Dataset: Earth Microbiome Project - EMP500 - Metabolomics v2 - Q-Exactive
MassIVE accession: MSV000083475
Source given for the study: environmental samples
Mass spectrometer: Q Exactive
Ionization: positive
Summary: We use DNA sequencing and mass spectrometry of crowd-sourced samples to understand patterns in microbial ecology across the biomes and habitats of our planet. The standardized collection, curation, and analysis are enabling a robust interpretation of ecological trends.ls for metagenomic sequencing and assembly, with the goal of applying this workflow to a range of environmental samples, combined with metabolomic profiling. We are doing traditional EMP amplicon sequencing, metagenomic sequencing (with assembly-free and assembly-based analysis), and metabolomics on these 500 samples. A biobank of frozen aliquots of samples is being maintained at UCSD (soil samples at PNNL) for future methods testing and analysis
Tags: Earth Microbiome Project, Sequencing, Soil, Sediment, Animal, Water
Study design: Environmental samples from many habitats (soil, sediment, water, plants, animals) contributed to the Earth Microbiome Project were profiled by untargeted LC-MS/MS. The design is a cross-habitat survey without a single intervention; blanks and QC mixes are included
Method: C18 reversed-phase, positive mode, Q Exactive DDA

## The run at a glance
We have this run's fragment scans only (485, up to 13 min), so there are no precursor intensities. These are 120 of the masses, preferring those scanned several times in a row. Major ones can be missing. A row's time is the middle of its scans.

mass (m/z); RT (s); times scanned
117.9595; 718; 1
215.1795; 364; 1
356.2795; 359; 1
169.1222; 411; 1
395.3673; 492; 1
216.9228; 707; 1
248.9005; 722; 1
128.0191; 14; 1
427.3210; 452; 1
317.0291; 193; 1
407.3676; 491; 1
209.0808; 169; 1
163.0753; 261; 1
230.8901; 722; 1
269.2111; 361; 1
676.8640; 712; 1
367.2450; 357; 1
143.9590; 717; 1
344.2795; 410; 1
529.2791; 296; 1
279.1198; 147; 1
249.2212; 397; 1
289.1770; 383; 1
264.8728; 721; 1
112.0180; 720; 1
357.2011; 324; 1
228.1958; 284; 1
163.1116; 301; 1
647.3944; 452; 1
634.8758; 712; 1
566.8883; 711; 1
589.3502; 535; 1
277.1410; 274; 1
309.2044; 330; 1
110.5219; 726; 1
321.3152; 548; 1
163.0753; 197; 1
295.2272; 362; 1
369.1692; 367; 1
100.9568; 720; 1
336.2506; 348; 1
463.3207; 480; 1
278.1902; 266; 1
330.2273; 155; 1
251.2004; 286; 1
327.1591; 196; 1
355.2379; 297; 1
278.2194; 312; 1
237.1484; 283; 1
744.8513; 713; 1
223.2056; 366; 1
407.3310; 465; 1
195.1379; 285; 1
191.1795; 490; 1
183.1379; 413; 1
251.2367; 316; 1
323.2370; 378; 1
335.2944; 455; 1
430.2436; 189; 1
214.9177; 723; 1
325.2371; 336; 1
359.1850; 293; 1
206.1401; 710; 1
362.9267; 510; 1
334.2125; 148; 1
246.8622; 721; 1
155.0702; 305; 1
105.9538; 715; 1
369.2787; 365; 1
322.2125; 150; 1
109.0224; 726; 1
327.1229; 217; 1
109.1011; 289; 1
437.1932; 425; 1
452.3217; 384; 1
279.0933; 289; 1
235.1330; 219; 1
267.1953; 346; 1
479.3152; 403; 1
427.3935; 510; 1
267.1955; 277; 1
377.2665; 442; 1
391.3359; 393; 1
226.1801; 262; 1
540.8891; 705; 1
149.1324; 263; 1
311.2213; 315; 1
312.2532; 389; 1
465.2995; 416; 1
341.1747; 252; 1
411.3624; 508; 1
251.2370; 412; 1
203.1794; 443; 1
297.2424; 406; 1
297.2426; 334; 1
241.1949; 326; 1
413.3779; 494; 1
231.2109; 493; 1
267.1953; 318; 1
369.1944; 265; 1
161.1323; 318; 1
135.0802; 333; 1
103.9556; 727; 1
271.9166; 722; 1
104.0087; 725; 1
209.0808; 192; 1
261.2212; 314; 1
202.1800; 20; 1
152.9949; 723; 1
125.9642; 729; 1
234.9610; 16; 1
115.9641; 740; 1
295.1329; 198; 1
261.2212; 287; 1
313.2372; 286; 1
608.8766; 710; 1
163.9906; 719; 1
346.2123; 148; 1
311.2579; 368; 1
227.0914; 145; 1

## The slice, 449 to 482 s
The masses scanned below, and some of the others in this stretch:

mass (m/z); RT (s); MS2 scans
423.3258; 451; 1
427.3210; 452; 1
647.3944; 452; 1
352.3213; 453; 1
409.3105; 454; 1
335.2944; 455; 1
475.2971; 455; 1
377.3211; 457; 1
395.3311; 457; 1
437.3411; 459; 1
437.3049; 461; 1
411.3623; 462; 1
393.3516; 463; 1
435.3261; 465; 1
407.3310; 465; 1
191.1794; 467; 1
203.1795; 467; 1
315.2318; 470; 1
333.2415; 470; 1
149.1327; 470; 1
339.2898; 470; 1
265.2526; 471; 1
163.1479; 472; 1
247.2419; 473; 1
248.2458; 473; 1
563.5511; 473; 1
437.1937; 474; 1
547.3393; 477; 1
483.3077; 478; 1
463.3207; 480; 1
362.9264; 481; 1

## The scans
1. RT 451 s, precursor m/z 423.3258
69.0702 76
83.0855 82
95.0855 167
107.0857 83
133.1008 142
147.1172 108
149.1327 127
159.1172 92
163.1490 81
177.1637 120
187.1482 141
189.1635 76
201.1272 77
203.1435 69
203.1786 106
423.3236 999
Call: The ion is C29H43O2+. Confidence 0.98.
Assigned peaks: m/z 69.0702 C5H9+ | m/z 83.0855 C6H11+ | m/z 95.0855 C7H11+ | m/z 107.0857 C8H11+ | m/z 133.1008 C10H13+ | m/z 147.1172 C11H15+ | m/z 149.1327 C11H17+ | m/z 159.1172 C12H15+ | m/z 163.1490 C12H19+ | m/z 177.1637 C13H21+ | m/z 187.1482 C14H19+ | m/z 189.1635 C14H21+ | m/z 201.1272 C14H17O+ | m/z 203.1435 C14H19O+ | m/z 203.1786 C15H23+ | m/z 423.3236 C29H43O2+ precursor

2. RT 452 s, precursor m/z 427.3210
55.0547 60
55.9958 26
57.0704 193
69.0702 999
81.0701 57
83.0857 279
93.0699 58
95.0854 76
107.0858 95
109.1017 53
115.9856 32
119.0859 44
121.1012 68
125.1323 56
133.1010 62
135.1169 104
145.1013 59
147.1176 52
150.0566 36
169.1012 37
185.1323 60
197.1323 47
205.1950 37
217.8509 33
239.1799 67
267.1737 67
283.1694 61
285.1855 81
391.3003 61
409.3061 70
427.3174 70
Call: The ion is C28H43O3+. Confidence 1.00. Likely class: Steroids and steroid derivatives.
Assigned peaks: m/z 55.0547 C4H7+ | m/z 57.0704 C4H9+ | m/z 69.0702 C5H9+ | m/z 81.0701 C6H9+ | m/z 83.0857 C6H11+ | m/z 93.0699 C7H9+ | m/z 95.0854 C7H11+ | m/z 107.0858 C8H11+ | m/z 109.1017 C8H13+ | m/z 119.0859 C9H11+ | m/z 125.1323 C9H17+ | m/z 133.1010 C10H13+ | m/z 135.1169 C10H15+ | m/z 145.1013 C11H13+ | m/z 147.1176 C11H15+ | m/z 185.1323 C14H17+ | m/z 197.1323 C15H17+ | m/z 239.1799 C18H23+ | m/z 267.1737 C19H23O+ | m/z 283.1694 C19H23O2+ | m/z 285.1855 C19H25O2+ | m/z 391.3003 C28H39O+ | m/z 427.3174 C28H43O3+ precursor

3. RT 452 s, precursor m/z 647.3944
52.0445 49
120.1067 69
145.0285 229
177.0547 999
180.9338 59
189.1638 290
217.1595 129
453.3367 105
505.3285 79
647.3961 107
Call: Best ion formula, uncertain: C40H55O7+. Confidence 0.75. Likely class: Prenol lipids.
Assigned peaks: m/z 145.0285 C9H5O2+ | m/z 177.0547 C10H9O3+ | m/z 189.1638 C14H21+ | m/z 217.1595 C15H21O+ | m/z 453.3367 C30H45O3+ | m/z 647.3961 C40H55O7+ precursor
Possible structures for C40H56O8 [M+H-H2O]+ (probability): 3-O-trans-Feruloyleuscaphic acid, COc1cc(C=CC(=O)OC2C(O)CC3(C)C(CCC4(C)C3CC=C3C5C(C(=O)O)(CCC(C)C5(C)O)CCC34C)C2(C)C)ccc1O: 0.22 | something else: 0.78

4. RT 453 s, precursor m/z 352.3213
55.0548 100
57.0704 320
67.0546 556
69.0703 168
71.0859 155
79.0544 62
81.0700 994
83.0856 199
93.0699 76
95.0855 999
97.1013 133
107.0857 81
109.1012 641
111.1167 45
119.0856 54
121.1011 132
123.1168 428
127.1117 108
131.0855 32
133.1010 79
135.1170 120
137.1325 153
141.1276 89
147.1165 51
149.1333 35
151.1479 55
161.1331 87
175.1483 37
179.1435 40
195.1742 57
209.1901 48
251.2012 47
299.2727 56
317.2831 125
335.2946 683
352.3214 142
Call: Tentatively the lipid FA 22:3 (C22H38O2, [M+NH4]+). Confidence 0.51.
Assigned peaks: m/z 55.0548 C4H7+ | m/z 57.0704 C4H9+ | m/z 67.0546 C5H7+ | m/z 69.0703 C5H9+ | m/z 71.0859 C5H11+ | m/z 79.0544 C6H7+ | m/z 81.0700 C6H9+ | m/z 83.0856 C6H11+ | m/z 93.0699 C7H9+ | m/z 95.0855 C7H11+ | m/z 97.1013 C7H13+ | m/z 107.0857 C8H11+ | m/z 109.1012 C8H13+ | m/z 111.1167 C8H15+ | m/z 119.0856 C9H11+ | m/z 123.1168 C9H15+ | m/z 127.1117 C8H15O+ | m/z 133.1010 C10H13+ | m/z 135.1170 C10H15+ | m/z 137.1325 C10H17+ | m/z 141.1276 C9H17O+ | m/z 147.1165 C11H15+ | m/z 151.1479 C11H19+ | m/z 161.1331 C12H17+ | m/z 195.1742 C13H23O+ | m/z 209.1901 C14H25O+ | m/z 251.2012 C16H27O2+ | m/z 299.2727 C22H35+ | m/z 317.2831 C22H37O+ | m/z 335.2946 C22H39O2+ | m/z 352.3214 C22H42NO2+ precursor

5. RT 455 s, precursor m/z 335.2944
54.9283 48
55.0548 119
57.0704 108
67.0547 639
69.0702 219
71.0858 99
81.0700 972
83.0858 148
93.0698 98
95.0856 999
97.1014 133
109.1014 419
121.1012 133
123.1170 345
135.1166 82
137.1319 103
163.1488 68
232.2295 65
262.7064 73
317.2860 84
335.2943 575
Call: Appears at about the same time as scan 4, and the two masses fit one molecule, C22H38O2, as [M+NH4]+ there and [M+H]+ here. So this ion is probably C22H39O2+.
Assigned peaks: m/z 55.0548 C4H7+ | m/z 57.0704 C4H9+ | m/z 67.0547 C5H7+ | m/z 69.0702 C5H9+ | m/z 71.0858 C5H11+ | m/z 81.0700 C6H9+ | m/z 83.0858 C6H11+ | m/z 93.0698 C7H9+ | m/z 95.0856 C7H11+ | m/z 97.1014 C7H13+ | m/z 109.1014 C8H13+ | m/z 123.1170 C9H15+ | m/z 135.1166 C10H15+ | m/z 137.1319 C10H17+ | m/z 163.1488 C12H19+ | m/z 335.2943 C22H39O2+ precursor

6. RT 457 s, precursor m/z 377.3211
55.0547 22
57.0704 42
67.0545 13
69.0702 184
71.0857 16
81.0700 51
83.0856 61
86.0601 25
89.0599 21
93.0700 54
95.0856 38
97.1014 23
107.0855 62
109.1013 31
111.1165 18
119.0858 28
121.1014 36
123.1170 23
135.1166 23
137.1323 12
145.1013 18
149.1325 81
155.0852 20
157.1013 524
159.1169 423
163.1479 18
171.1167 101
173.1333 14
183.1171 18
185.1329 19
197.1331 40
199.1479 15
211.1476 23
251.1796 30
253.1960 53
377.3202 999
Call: The ion is C28H41+. Confidence 0.99.
Assigned peaks: m/z 55.0547 C4H7+ | m/z 57.0704 C4H9+ | m/z 69.0702 C5H9+ | m/z 81.0700 C6H9+ | m/z 83.0856 C6H11+ | m/z 93.0700 C7H9+ | m/z 95.0856 C7H11+ | m/z 97.1014 C7H13+ | m/z 107.0855 C8H11+ | m/z 109.1013 C8H13+ | m/z 119.0858 C9H11+ | m/z 123.1170 C9H15+ | m/z 135.1166 C10H15+ | m/z 149.1325 C11H17+ | m/z 157.1013 C12H13+ | m/z 159.1169 C12H15+ | m/z 171.1167 C13H15+ | m/z 197.1331 C15H17+ | m/z 211.1476 C16H19+ | m/z 251.1796 C19H23+ | m/z 253.1960 C19H25+ | m/z 377.3202 C28H41+ precursor
Possible structures for C28H44O2 [M+H-2H2O]+ (probability): CC1=C(C=CC2=CCCC3(C)C2CCC3C(C)C=CC(C)C(C)C)CC(O)CC1O: 0.06 | CC(C)C(C)C=CC(C)C1CCC2C3=C(CCC21C)C1(C)CCC(O)CC1(O)C=C3 (in silico): 0.05 | something else: 0.89

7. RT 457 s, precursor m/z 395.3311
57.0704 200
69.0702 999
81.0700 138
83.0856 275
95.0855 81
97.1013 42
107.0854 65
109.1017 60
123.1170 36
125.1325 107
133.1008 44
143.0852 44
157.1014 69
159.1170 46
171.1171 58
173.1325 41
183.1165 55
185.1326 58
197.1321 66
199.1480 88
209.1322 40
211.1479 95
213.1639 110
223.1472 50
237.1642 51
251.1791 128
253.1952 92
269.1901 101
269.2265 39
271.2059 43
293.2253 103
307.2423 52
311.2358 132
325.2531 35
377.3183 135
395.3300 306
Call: The ion is C28H43O+. Confidence 1.00. Likely class: Steroids and steroid derivatives.
Assigned peaks: m/z 57.0704 C4H9+ | m/z 69.0702 C5H9+ | m/z 81.0700 C6H9+ | m/z 83.0856 C6H11+ | m/z 95.0855 C7H11+ | m/z 97.1013 C7H13+ | m/z 107.0854 C8H11+ | m/z 109.1017 C8H13+ | m/z 125.1325 C9H17+ | m/z 133.1008 C10H13+ | m/z 143.0852 C11H11+ | m/z 157.1014 C12H13+ | m/z 159.1170 C12H15+ | m/z 171.1171 C13H15+ | m/z 173.1325 C13H17+ | m/z 183.1165 C14H15+ | m/z 185.1326 C14H17+ | m/z 197.1321 C15H17+ | m/z 199.1480 C15H19+ | m/z 211.1479 C16H19+ | m/z 213.1639 C16H21+ | m/z 223.1472 C17H19+ | m/z 237.1642 C18H21+ | m/z 251.1791 C19H23+ | m/z 253.1952 C19H25+ | m/z 269.1901 C19H25O+ | m/z 271.2059 C19H27O+ | m/z 307.2423 C23H31+ | m/z 395.3300 C28H43O+ precursor

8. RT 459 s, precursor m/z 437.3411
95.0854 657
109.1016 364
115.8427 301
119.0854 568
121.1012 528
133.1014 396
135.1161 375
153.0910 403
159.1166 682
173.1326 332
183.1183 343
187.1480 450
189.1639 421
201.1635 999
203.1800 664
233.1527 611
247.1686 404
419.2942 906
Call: The ion is C30H45O2+. Confidence 0.99. Likely class: Prenol lipids.
Assigned peaks: m/z 95.0854 C7H11+ | m/z 109.1016 C8H13+ | m/z 119.0854 C9H11+ | m/z 133.1014 C10H13+ | m/z 135.1161 C10H15+ | m/z 153.0910 C9H13O2+ | m/z 159.1166 C12H15+ | m/z 173.1326 C13H17+ | m/z 187.1480 C14H19+ | m/z 189.1639 C14H21+ | m/z 201.1635 C15H21+ | m/z 203.1800 C15H23+ | m/z 233.1527 C15H21O2+ | m/z 247.1686 C16H23O2+

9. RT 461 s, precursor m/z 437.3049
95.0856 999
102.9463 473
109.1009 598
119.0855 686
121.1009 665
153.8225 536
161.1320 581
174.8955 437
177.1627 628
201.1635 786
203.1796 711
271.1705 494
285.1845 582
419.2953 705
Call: The ion is C29H41O3+. Confidence 0.94.
Assigned peaks: m/z 95.0856 C7H11+ | m/z 109.1009 C8H13+ | m/z 119.0855 C9H11+ | m/z 161.1320 C12H17+ | m/z 201.1635 C15H21+ | m/z 203.1796 C15H23+ | m/z 285.1845 C19H25O2+ | m/z 419.2953 C29H39O2+

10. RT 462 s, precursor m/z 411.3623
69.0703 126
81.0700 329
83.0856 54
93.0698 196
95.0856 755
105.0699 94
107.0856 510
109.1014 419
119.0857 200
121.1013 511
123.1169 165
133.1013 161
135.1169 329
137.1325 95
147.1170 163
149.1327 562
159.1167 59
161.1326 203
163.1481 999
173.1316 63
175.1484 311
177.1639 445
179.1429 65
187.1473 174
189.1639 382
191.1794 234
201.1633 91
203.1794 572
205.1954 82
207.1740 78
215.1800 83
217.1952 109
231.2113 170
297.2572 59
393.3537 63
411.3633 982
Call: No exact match. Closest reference: Katonic acid methyl ester, COC(=O)C1(C)CCC2(C)CCC3(C)C(=CCC4C5(C)CCC(O)C(C)(C)C5CCC43C)C2C1 ([M+H-H2O]+ 453.3727), shifted by -42.0106 (-C2H2O). That gives C29H47O+. The link is tentative.
Assigned peaks: m/z 69.0703 C5H9+ | m/z 81.0700 C6H9+ | m/z 83.0856 C6H11+ | m/z 93.0698 C7H9+ | m/z 95.0856 C7H11+ | m/z 105.0699 C8H9+ | m/z 107.0856 C8H11+ | m/z 109.1014 C8H13+ | m/z 119.0857 C9H11+ | m/z 123.1169 C9H15+ | m/z 133.1013 C10H13+ | m/z 135.1169 C10H15+ | m/z 137.1325 C10H17+ | m/z 147.1170 C11H15+ | m/z 149.1327 C11H17+ | m/z 159.1167 C12H15+ | m/z 161.1326 C12H17+ | m/z 163.1481 C12H19+ | m/z 173.1316 C13H17+ | m/z 175.1484 C13H19+ | m/z 177.1639 C13H21+ | m/z 187.1473 C14H19+ | m/z 189.1639 C14H21+ | m/z 191.1794 C14H23+ | m/z 201.1633 C15H21+ | m/z 203.1794 C15H23+ | m/z 205.1954 C15H25+ | m/z 207.1740 C14H23O+ | m/z 215.1800 C16H23+ | m/z 217.1952 C16H25+ | m/z 231.2113 C17H27+ | m/z 411.3633 C29H47O+ precursor

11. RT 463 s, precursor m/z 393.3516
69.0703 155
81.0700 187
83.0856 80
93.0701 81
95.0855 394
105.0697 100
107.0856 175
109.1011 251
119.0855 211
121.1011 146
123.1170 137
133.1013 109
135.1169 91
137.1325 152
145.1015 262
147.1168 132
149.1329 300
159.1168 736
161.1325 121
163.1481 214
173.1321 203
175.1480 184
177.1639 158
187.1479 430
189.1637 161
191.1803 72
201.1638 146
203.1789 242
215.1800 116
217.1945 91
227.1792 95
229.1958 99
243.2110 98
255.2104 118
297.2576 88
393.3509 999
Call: Best ion formula, uncertain: C29H45+. Confidence 0.81.
Assigned peaks: m/z 69.0703 C5H9+ | m/z 81.0700 C6H9+ | m/z 83.0856 C6H11+ | m/z 93.0701 C7H9+ | m/z 95.0855 C7H11+ | m/z 105.0697 C8H9+ | m/z 107.0856 C8H11+ | m/z 109.1011 C8H13+ | m/z 119.0855 C9H11+ | m/z 123.1170 C9H15+ | m/z 133.1013 C10H13+ | m/z 135.1169 C10H15+ | m/z 137.1325 C10H17+ | m/z 145.1015 C11H13+ | m/z 147.1168 C11H15+ | m/z 149.1329 C11H17+ | m/z 159.1168 C12H15+ | m/z 161.1325 C12H17+ | m/z 163.1481 C12H19+ | m/z 173.1321 C13H17+ | m/z 175.1480 C13H19+ | m/z 177.1639 C13H21+ | m/z 187.1479 C14H19+ | m/z 189.1637 C14H21+ | m/z 191.1803 C14H23+ | m/z 201.1638 C15H21+ | m/z 203.1789 C15H23+ | m/z 215.1800 C16H23+ | m/z 217.1945 C16H25+ | m/z 227.1792 C17H23+ | m/z 229.1958 C17H25+ | m/z 243.2110 C18H27+ | m/z 255.2104 C19H27+ | m/z 297.2576 C22H33+ | m/z 393.3509 C29H45+ precursor

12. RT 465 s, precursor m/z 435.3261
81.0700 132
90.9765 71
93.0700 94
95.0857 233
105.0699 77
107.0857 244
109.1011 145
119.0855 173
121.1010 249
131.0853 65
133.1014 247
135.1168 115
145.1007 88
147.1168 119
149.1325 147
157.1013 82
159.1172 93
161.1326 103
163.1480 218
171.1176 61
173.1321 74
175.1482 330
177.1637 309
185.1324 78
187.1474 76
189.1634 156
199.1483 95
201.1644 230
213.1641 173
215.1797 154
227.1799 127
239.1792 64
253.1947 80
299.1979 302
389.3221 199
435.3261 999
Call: The ion is C30H43O2+. Confidence 0.97.
Assigned peaks: m/z 81.0700 C6H9+ | m/z 93.0700 C7H9+ | m/z 95.0857 C7H11+ | m/z 105.0699 C8H9+ | m/z 107.0857 C8H11+ | m/z 109.1011 C8H13+ | m/z 119.0855 C9H11+ | m/z 131.0853 C10H11+ | m/z 133.1014 C10H13+ | m/z 135.1168 C10H15+ | m/z 145.1007 C11H13+ | m/z 147.1168 C11H15+ | m/z 149.1325 C11H17+ | m/z 157.1013 C12H13+ | m/z 159.1172 C12H15+ | m/z 161.1326 C12H17+ | m/z 163.1480 C12H19+ | m/z 171.1176 C13H15+ | m/z 173.1321 C13H17+ | m/z 175.1482 C13H19+ | m/z 177.1637 C13H21+ | m/z 185.1324 C14H17+ | m/z 187.1474 C14H19+ | m/z 189.1634 C14H21+ | m/z 199.1483 C15H19+ | m/z 201.1644 C15H21+ | m/z 213.1641 C16H21+ | m/z 215.1797 C16H23+ | m/z 227.1799 C17H23+ | m/z 239.1792 C18H23+ | m/z 253.1947 C19H25+ | m/z 435.3261 C30H43O2+ precursor

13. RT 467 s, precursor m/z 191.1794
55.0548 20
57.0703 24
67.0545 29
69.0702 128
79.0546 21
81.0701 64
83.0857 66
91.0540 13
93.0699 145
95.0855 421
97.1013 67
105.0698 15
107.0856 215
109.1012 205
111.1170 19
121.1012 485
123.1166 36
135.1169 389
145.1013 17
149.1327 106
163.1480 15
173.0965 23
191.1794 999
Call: The ion is C14H23+. Confidence 1.00.
Assigned peaks: m/z 55.0548 C4H7+ | m/z 57.0703 C4H9+ | m/z 67.0545 C5H7+ | m/z 69.0702 C5H9+ | m/z 79.0546 C6H7+ | m/z 81.0701 C6H9+ | m/z 83.0857 C6H11+ | m/z 93.0699 C7H9+ | m/z 95.0855 C7H11+ | m/z 97.1013 C7H13+ | m/z 107.0856 C8H11+ | m/z 109.1012 C8H13+ | m/z 123.1166 C9H15+ | m/z 135.1169 C10H15+ | m/z 149.1327 C11H17+ | m/z 191.1794 C14H23+ precursor

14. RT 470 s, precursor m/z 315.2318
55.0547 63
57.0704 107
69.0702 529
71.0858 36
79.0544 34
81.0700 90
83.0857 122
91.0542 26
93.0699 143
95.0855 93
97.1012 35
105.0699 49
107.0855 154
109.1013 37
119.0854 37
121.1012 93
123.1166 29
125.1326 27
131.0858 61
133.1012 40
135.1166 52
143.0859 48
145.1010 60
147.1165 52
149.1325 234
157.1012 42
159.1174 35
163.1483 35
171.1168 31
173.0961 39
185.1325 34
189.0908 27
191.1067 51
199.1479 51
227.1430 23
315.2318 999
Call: The ion is C21H31O2+. Confidence 1.00.
Assigned peaks: m/z 55.0547 C4H7+ | m/z 57.0704 C4H9+ | m/z 69.0702 C5H9+ | m/z 71.0858 C5H11+ | m/z 79.0544 C6H7+ | m/z 81.0700 C6H9+ | m/z 83.0857 C6H11+ | m/z 91.0542 C7H7+ | m/z 93.0699 C7H9+ | m/z 95.0855 C7H11+ | m/z 97.1012 C7H13+ | m/z 105.0699 C8H9+ | m/z 107.0855 C8H11+ | m/z 109.1013 C8H13+ | m/z 119.0854 C9H11+ | m/z 123.1166 C9H15+ | m/z 125.1326 C9H17+ | m/z 131.0858 C10H11+ | m/z 133.1012 C10H13+ | m/z 135.1166 C10H15+ | m/z 143.0859 C11H11+ | m/z 145.1010 C11H13+ | m/z 147.1165 C11H15+ | m/z 149.1325 C11H17+ | m/z 157.1012 C12H13+ | m/z 159.1174 C12H15+ | m/z 163.1483 C12H19+ | m/z 171.1168 C13H15+ | m/z 173.0961 C12H13O+ | m/z 185.1325 C14H17+ | m/z 189.0908 C12H13O2+ | m/z 191.1067 C12H15O2+ | m/z 199.1479 C15H19+ | m/z 227.1430 C16H19O+ | m/z 315.2318 C21H31O2+ precursor

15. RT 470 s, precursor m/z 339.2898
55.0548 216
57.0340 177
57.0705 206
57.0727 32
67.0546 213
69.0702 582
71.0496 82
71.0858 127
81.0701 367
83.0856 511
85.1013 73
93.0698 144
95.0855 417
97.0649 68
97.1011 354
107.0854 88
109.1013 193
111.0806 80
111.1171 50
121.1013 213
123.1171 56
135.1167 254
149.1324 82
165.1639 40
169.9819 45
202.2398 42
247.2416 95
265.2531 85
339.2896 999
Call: Ion C21H39O3+, likely [M+H-H2O]+ of C21H40O4; structure open. Confidence 0.98. Likely class: Glycerolipids.
Assigned peaks: m/z 55.0548 C4H7+ | m/z 57.0340 C3H5O+ | m/z 57.0705 C4H9+ | m/z 67.0546 C5H7+ | m/z 69.0702 C5H9+ | m/z 71.0496 C4H7O+ | m/z 71.0858 C5H11+ | m/z 81.0701 C6H9+ | m/z 83.0856 C6H11+ | m/z 85.1013 C6H13+ | m/z 93.0698 C7H9+ | m/z 95.0855 C7H11+ | m/z 97.0649 C6H9O+ | m/z 97.1011 C7H13+ | m/z 107.0854 C8H11+ | m/z 109.1013 C8H13+ | m/z 111.0806 C7H11O+ | m/z 111.1171 C8H15+ | m/z 123.1171 C9H15+ | m/z 135.1167 C10H15+ | m/z 149.1324 C11H17+ | m/z 165.1639 C12H21+ | m/z 247.2416 C18H31+ | m/z 265.2531 C18H33O+ | m/z 339.2896 C21H39O3+ precursor

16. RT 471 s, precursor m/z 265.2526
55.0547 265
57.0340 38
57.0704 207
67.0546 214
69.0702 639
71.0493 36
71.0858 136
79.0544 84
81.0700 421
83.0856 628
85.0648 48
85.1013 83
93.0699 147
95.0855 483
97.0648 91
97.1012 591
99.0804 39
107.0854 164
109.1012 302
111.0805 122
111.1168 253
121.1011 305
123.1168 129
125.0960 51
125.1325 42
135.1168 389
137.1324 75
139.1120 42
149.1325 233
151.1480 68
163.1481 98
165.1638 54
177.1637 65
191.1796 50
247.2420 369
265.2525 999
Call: The ion is C18H33O+. Confidence 1.00. Likely class: Fatty Acyls.
Assigned peaks: m/z 55.0547 C4H7+ | m/z 57.0340 C3H5O+ | m/z 57.0704 C4H9+ | m/z 67.0546 C5H7+ | m/z 69.0702 C5H9+ | m/z 71.0493 C4H7O+ | m/z 71.0858 C5H11+ | m/z 79.0544 C6H7+ | m/z 81.0700 C6H9+ | m/z 83.0856 C6H11+ | m/z 85.0648 C5H9O+ | m/z 85.1013 C6H13+ | m/z 93.0699 C7H9+ | m/z 95.0855 C7H11+ | m/z 97.0648 C6H9O+ | m/z 97.1012 C7H13+ | m/z 99.0804 C6H11O+ | m/z 107.0854 C8H11+ | m/z 109.1012 C8H13+ | m/z 111.0805 C7H11O+ | m/z 111.1168 C8H15+ | m/z 123.1168 C9H15+ | m/z 125.0960 C8H13O+ | m/z 125.1325 C9H17+ | m/z 135.1168 C10H15+ | m/z 137.1324 C10H17+ | m/z 139.1120 C9H15O+ | m/z 149.1325 C11H17+ | m/z 151.1480 C11H19+ | m/z 163.1481 C12H19+ | m/z 165.1638 C12H21+ | m/z 177.1637 C13H21+ | m/z 191.1796 C14H23+ | m/z 247.2420 C18H31+ | m/z 265.2525 C18H33O+ precursor

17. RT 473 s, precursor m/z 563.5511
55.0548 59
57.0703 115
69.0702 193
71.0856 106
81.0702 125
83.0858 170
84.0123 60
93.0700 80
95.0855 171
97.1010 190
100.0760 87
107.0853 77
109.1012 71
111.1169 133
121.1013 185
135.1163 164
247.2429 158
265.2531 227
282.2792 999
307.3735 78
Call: The ion is C36H71N2O2+. Confidence 1.00. Likely class: Fatty Acyls.
Assigned peaks: m/z 55.0548 C4H7+ | m/z 57.0703 C4H9+ | m/z 69.0702 C5H9+ | m/z 71.0856 C5H11+ | m/z 81.0702 C6H9+ | m/z 83.0858 C6H11+ | m/z 93.0700 C7H9+ | m/z 95.0855 C7H11+ | m/z 97.1010 C7H13+ | m/z 100.0760 C5H10NO+ | m/z 107.0853 C8H11+ | m/z 109.1012 C8H13+ | m/z 111.1169 C8H15+ | m/z 135.1163 C10H15+ | m/z 247.2429 C18H31+ | m/z 265.2531 C18H33O+ | m/z 282.2792 C18H36NO+

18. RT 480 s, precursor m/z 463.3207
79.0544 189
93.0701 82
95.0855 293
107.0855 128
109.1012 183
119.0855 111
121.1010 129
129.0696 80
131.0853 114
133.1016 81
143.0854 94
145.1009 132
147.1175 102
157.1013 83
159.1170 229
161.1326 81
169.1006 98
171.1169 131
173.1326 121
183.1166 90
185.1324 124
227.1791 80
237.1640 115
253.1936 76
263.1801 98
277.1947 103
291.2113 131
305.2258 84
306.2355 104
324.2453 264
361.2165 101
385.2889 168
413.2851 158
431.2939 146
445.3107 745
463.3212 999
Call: Best ion formula, uncertain: C31H43O3+. Confidence 0.80.
Assigned peaks: m/z 79.0544 C6H7+ | m/z 93.0701 C7H9+ | m/z 95.0855 C7H11+ | m/z 107.0855 C8H11+ | m/z 109.1012 C8H13+ | m/z 119.0855 C9H11+ | m/z 129.0696 C10H9+ | m/z 131.0853 C10H11+ | m/z 133.1016 C10H13+ | m/z 143.0854 C11H11+ | m/z 145.1009 C11H13+ | m/z 147.1175 C11H15+ | m/z 157.1013 C12H13+ | m/z 159.1170 C12H15+ | m/z 161.1326 C12H17+ | m/z 169.1006 C13H13+ | m/z 171.1169 C13H15+ | m/z 173.1326 C13H17+ | m/z 183.1166 C14H15+ | m/z 185.1324 C14H17+ | m/z 227.1791 C17H23+ | m/z 237.1640 C18H21+ | m/z 263.1801 C20H23+ | m/z 277.1947 C21H25+ | m/z 291.2113 C22H27+ | m/z 305.2258 C23H29+ | m/z 324.2453 C23H32O+• | m/z 361.2165 C25H29O2+ | m/z 385.2889 C29H37+ | m/z 413.2851 C30H37O+ | m/z 431.2939 C30H39O2+ | m/z 445.3107 C31H41O2+ | m/z 463.3212 C31H43O3+ precursor

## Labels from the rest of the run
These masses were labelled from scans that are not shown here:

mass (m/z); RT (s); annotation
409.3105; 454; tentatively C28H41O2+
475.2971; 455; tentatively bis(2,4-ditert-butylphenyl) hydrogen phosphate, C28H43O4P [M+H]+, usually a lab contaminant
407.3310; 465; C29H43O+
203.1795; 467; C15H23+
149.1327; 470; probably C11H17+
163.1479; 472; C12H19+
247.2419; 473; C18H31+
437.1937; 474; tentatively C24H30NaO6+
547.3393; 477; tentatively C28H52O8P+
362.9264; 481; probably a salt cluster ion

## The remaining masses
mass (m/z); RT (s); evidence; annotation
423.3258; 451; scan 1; C29H43O2+
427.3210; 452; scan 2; C28H43O3+
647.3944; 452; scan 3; tentatively C40H55O7+
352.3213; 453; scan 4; tentatively FA 22:3, C22H38O2 [M+NH4]+
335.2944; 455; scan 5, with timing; probably [M+H]+ of the molecule that gives 352.3213 (tentatively FA 22:3)
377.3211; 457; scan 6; C28H41+
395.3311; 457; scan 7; C28H43O+
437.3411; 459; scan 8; C30H45O2+
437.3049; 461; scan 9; C29H41O3+
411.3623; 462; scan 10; C29H47O+
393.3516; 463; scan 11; tentatively C29H45+
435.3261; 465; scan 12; C30H43O2+
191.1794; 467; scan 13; C14H23+
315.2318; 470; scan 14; C21H31O2+
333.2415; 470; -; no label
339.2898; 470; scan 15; probably C21H40O4 [M+H-H2O]+
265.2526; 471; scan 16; C18H33O+
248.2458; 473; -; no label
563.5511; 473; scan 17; C36H71N2O2+
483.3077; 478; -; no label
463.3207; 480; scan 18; tentatively C31H43O3+

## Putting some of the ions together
- At 453 s, 2 masses probably come from one molecule, tentatively FA 22:3 (C22H38O2): 352.3213 [M+NH4]+ and 335.2944 [M+H]+.